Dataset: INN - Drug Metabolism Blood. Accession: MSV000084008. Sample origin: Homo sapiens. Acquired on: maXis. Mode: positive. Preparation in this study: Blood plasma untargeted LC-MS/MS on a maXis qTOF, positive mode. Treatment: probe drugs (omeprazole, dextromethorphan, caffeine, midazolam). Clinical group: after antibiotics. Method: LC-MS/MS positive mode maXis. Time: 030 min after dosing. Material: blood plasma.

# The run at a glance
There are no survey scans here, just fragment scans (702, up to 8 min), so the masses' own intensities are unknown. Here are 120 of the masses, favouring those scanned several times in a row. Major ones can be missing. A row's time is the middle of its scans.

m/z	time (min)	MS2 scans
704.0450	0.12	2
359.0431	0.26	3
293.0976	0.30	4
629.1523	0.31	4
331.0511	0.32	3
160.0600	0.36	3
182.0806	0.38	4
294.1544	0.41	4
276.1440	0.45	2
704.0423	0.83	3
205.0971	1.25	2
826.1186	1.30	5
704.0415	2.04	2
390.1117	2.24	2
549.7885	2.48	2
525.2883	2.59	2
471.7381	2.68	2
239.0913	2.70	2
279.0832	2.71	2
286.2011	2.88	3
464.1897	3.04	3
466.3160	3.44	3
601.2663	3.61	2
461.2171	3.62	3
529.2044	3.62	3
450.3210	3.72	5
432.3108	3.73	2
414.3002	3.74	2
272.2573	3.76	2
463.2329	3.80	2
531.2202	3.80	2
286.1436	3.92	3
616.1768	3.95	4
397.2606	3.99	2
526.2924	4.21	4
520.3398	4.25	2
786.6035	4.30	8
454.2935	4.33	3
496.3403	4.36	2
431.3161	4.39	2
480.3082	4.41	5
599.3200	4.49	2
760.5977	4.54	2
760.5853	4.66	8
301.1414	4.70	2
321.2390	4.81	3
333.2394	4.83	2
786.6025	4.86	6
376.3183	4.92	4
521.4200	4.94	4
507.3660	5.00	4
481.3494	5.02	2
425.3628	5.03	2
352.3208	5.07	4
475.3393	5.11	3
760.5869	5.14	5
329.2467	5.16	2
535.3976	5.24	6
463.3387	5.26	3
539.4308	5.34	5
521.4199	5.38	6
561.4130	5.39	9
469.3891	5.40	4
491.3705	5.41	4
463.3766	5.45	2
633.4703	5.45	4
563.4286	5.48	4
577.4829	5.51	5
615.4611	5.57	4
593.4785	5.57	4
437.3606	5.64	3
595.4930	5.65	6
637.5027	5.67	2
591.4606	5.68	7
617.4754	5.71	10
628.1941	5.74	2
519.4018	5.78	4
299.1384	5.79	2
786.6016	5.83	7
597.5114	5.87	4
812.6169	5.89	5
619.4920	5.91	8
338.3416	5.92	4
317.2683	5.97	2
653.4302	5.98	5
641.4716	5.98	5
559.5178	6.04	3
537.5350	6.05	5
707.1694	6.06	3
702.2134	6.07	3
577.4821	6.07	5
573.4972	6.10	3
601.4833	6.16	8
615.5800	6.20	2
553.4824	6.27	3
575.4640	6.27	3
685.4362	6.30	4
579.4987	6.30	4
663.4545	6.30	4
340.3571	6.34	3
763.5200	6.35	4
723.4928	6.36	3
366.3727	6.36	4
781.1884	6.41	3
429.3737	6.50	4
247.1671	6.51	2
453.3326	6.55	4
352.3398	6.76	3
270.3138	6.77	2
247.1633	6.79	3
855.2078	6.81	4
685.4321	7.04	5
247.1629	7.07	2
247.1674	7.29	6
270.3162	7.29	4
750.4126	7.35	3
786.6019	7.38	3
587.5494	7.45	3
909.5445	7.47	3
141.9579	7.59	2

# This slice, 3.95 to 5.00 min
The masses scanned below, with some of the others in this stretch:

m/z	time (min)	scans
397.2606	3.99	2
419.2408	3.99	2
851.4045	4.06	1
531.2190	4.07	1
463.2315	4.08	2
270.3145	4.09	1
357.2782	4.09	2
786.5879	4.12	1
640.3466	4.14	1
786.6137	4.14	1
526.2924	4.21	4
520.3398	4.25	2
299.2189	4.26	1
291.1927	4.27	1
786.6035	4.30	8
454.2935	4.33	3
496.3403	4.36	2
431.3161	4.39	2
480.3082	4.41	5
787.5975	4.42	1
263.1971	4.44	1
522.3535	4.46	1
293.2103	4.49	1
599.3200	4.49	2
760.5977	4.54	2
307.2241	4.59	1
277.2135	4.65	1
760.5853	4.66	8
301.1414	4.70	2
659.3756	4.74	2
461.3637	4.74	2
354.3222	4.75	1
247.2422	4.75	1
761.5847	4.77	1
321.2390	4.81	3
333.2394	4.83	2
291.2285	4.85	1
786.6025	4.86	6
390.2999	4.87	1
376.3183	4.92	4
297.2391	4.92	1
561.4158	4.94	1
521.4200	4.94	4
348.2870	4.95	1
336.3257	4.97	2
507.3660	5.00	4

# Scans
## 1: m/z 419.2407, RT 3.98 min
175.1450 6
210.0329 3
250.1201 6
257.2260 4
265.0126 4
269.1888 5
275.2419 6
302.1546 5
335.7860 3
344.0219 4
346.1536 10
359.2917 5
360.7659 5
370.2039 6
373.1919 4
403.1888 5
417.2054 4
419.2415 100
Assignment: The ion is C23H32N4NaO2+. This ion alone may not settle the call.

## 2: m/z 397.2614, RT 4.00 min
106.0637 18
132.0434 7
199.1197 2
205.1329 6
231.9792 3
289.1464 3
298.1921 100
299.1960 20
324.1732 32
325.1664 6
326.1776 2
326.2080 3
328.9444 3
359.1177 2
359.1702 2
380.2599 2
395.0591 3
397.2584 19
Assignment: Assigned ions: 324.1732 C19H22N3O2+, 298.1921 C18H24N3O+. Likely formula C23H32N4O2 ([M+H]+, ion C23H33N4O2+). Estimated probability 0.93.
Candidates for C23H32N4O2 [M+H]+, with the chance of each: CCCCNC(=O)Nc1ccc(Cc2ccc(NC(=O)NCCCC)cc2)cc1 52%; CC(C)CNC(=O)Nc1ccc(Cc2ccc(NC(=O)NCC(C)C)cc2)cc1 13%; none of these 35%

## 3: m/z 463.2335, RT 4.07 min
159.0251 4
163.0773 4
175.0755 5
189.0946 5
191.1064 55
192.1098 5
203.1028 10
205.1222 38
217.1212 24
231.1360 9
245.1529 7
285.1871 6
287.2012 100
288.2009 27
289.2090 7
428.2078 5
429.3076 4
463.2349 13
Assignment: Fragments: 287.2012 C19H27O2+, 245.1529 C16H21O2+, 231.1360 C15H19O2+, 217.1212 C14H17O2+, 205.1222 C13H17O2+, 191.1064 C12H15O2+. The ion is C25H35O8+. Estimated probability 0.97.

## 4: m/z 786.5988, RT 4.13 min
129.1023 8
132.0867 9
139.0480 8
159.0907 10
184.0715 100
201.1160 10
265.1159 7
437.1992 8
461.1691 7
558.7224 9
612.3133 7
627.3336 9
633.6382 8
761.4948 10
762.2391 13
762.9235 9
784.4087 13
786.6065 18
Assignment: Lipid: PC 36:2 (C44H84NO8P, [M+H]+).

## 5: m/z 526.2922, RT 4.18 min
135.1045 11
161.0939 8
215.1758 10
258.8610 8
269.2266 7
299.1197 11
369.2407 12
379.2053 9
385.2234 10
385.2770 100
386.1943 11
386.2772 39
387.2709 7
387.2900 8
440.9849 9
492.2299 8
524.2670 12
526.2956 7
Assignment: Fragments: 387.2900 C25H39O3+, 385.2770 C25H37O3+, 379.2053 C21H32O4P+, 269.2266 C20H29+. Fragments are those of a lysophosphatidylethanolamine. Mass fits LPE 22:6, C27H44NO7P, as [M+H]+.

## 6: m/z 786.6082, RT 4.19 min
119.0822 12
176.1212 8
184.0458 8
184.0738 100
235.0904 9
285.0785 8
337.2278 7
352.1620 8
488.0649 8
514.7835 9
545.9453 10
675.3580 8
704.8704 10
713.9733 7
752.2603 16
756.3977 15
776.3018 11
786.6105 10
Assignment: Ion formula probably C44H85NO8P+. A better scan would help confirm this. Estimated probability 0.89.

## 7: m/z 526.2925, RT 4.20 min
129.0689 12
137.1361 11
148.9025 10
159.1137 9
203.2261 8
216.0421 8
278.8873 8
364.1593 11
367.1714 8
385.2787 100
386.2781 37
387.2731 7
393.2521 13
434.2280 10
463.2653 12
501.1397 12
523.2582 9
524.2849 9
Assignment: Fragments: 434.2280 C20H37NO7P+, 393.2521 C23H38O3P+, 386.2781 C21H41NO3P+, 129.0689 C10H9+. Lipid: LPE 22:6 (C27H44NO7P, [M+H]+).

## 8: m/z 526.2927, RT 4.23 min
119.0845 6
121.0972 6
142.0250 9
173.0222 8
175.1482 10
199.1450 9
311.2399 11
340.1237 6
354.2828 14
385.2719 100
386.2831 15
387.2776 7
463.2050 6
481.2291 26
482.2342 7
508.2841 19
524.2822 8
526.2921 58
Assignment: [M+H]+ of LPE 22:6, C27H44NO7P (rule-based lipid annotation).

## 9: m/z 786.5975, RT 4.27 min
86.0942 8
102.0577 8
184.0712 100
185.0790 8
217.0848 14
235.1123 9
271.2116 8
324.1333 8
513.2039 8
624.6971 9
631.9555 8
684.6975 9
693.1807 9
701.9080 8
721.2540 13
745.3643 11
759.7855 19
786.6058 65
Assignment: Level 3: PC 36:2 | C44H84NO8P | [M+H]+.

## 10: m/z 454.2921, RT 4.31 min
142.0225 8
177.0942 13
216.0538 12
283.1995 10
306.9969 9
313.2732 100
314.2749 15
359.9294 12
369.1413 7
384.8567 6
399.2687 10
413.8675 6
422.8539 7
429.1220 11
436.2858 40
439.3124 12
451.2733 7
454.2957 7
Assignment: Assigned product ions: 436.2858 C21H43NO6P+, 313.2732 C19H37O3+. Level 3: LPE 16:0 | C21H44NO7P | [M+H]+.

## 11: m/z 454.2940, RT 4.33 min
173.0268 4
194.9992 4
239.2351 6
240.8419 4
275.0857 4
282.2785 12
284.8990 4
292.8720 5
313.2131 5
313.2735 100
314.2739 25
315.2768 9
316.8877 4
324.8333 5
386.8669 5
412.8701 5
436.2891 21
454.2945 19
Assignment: Assigned ions: 313.2735 C19H37O3+, 313.2131 C14H34O5P+, 282.2785 C18H36NO+, 239.2351 C16H31O+. Lipid: LPE 16:0 (C21H44NO7P, [M+H]+).

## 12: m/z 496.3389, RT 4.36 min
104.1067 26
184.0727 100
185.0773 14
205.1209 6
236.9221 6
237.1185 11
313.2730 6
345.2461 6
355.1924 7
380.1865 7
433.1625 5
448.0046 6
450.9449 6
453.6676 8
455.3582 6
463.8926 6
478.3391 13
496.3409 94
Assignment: Assigned product ions: 205.1209 C13H17O2+, 184.0727 C5H15NO4P+, 104.1067 C5H14NO+. Lipid: LPC 16:0 (C24H50NO7P, [M+H]+).

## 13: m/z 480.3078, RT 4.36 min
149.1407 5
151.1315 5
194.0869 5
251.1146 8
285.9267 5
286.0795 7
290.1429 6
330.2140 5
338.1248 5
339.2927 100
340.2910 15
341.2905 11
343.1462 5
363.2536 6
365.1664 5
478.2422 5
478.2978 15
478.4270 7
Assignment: Peaks explained: 363.2536 C22H35O4+, 339.2927 C21H39O3+. [M+H]+ of LPE 18:1, C23H46NO7P (rule-based lipid annotation). Double-bond position and branching are not determined.

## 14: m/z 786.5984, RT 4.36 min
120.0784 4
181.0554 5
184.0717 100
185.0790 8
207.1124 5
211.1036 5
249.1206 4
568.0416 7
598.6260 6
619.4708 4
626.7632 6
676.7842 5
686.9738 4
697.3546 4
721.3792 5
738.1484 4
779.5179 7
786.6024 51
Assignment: Assigned product ions: 185.0790 C9H13O4+, 184.0717 C5H15NO4P+. Level 3: PC 36:2 | C44H84NO8P | [M+H]+.

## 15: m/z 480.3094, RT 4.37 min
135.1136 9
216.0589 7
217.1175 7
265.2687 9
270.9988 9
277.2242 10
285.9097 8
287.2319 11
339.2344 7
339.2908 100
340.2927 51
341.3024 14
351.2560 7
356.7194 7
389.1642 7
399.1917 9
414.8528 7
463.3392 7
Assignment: [M+H]+ of LPE 18:1, C23H46NO7P (rule-based lipid annotation).

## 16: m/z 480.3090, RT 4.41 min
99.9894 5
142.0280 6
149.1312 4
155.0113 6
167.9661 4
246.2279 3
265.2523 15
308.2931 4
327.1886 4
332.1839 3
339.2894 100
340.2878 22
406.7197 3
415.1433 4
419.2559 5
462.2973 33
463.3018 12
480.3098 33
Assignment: Assigned ions: 462.2973 C23H45NO6P+, 339.2894 C21H39O3+. Fragments are those of a lysophosphatidylethanolamine. Mass fits LPE 18:1, C23H46NO7P, as [M+H]+.

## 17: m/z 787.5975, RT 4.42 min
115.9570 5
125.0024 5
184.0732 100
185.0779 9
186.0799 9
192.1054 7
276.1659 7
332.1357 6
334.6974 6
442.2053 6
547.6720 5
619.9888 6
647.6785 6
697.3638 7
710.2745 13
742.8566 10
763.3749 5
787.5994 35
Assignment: Likely formula C43H80NO8P ([M+NH4]+, ion C43H84N2O8P+). Estimated probability 0.75.

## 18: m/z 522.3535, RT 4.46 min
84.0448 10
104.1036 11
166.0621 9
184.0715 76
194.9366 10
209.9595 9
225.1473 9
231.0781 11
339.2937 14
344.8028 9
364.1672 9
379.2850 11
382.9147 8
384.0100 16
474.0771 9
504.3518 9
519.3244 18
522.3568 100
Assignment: Fragments: 379.2850 C23H39O4+, 184.0715 C5H15NO4P+. Ion formula probably C26H53NO7P+. Estimated probability 0.86. Class: Glycerophospholipids.

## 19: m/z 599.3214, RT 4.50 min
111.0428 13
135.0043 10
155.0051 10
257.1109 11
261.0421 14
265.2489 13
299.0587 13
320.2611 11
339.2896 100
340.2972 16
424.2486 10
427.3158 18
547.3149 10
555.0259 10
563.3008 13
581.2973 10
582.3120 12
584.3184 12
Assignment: Fragment formulas: 427.3158 C21H48O6P+, 339.2896 C21H39O3+. A weak lead: LPI 18:1, C27H51O12P, [M+H]+. Estimated probability 0.58.

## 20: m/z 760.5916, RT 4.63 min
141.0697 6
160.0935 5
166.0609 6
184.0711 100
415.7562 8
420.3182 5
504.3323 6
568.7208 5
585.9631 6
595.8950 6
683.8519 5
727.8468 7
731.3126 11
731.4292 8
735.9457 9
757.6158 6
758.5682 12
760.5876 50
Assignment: Assigned product ions: 166.0609 C5H13NO3P+, 141.0697 C11H9+. Ion formula probably C42H83NO8P+. Estimated probability 0.58.

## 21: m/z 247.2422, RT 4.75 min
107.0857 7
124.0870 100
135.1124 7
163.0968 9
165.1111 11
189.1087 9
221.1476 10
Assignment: Ion formula probably C18H31+. May be an in-source fragment. Some main peaks are unassigned, so the spectrum may be mixed.

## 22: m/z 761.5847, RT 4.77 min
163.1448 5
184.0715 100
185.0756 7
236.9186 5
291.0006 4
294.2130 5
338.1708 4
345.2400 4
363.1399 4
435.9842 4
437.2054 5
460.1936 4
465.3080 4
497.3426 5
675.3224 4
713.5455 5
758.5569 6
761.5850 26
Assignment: Assigned product ions: 437.2054 C18H34N2O8P+, 184.0715 C5H15NO4P+. Ion formula probably C41H82N2O8P+.

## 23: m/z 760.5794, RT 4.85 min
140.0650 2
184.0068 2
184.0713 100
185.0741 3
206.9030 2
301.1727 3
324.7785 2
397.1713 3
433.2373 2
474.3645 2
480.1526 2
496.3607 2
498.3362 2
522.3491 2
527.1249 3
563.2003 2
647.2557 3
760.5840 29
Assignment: Likely formula C42H82NO8P ([M+H]+, ion C42H83NO8P+). Estimated probability 0.75.

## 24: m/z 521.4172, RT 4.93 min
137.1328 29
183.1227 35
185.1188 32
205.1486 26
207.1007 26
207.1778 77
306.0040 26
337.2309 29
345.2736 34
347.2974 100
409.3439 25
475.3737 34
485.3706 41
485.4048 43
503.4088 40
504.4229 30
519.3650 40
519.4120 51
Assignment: Ion formula probably C32H57O5+. A better scan would help confirm this.

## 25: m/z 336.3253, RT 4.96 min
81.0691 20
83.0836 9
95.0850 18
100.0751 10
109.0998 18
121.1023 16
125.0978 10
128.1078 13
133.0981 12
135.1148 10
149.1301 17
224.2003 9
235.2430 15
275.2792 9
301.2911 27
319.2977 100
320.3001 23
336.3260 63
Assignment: Peaks explained: 319.2977 C22H39O+, 301.2911 C22H37+, 81.0691 C6H9+. A weak lead: FA 22:2 amide, C22H41NO, [M+H]+. Estimated probability 0.75.

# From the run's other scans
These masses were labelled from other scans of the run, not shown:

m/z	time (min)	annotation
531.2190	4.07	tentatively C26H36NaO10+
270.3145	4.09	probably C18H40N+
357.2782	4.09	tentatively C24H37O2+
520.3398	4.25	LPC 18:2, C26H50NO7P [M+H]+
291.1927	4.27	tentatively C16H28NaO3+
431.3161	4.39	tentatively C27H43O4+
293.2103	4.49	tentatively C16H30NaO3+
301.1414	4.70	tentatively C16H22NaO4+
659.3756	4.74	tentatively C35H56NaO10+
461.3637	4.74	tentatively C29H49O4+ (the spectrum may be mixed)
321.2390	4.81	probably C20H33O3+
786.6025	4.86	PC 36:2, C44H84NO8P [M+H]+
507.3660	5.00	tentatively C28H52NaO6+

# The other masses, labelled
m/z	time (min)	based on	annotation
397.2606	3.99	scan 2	probably C23H32N4O2 [M+H]+
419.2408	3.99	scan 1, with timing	probably [M+Na]+ of the molecule that gives 397.2606 (C23H32N4O2)
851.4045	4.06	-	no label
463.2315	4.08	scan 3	C25H35O8+
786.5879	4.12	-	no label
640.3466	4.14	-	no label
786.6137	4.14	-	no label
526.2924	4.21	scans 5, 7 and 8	LPE 22:6, C27H44NO7P [M+H]+
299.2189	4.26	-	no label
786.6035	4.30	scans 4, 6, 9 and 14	PC 36:2, C44H84NO8P [M+H]+
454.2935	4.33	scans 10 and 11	LPE 16:0, C21H44NO7P [M+H]+
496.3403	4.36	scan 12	LPC 16:0, C24H50NO7P [M+H]+
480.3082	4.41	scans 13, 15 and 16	LPE 18:1, C23H46NO7P [M+H]+
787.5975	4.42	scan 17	probably C43H80NO8P [M+NH4]+
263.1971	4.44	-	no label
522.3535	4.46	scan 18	tentatively C26H53NO7P+
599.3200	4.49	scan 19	tentatively LPI 18:1, C27H51O12P [M+H]+
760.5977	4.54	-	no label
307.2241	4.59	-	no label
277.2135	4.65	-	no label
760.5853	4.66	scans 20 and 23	probably C42H82NO8P [M+H]+
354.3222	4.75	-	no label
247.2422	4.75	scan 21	tentatively C18H31+ (the spectrum may be mixed)
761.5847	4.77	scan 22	tentatively C41H82N2O8P+
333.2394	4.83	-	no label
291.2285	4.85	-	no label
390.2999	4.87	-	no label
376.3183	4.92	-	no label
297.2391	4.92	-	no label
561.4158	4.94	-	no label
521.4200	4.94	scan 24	tentatively C32H57O5+
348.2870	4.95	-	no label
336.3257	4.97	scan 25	tentatively FA 22:2 amide, C22H41NO [M+H]+, usually a lab contaminant

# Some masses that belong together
- At 3.99 min, 2 masses probably come from one molecule, C23H32N4O2: 397.2606 [M+H]+ and 419.2408 [M+Na]+.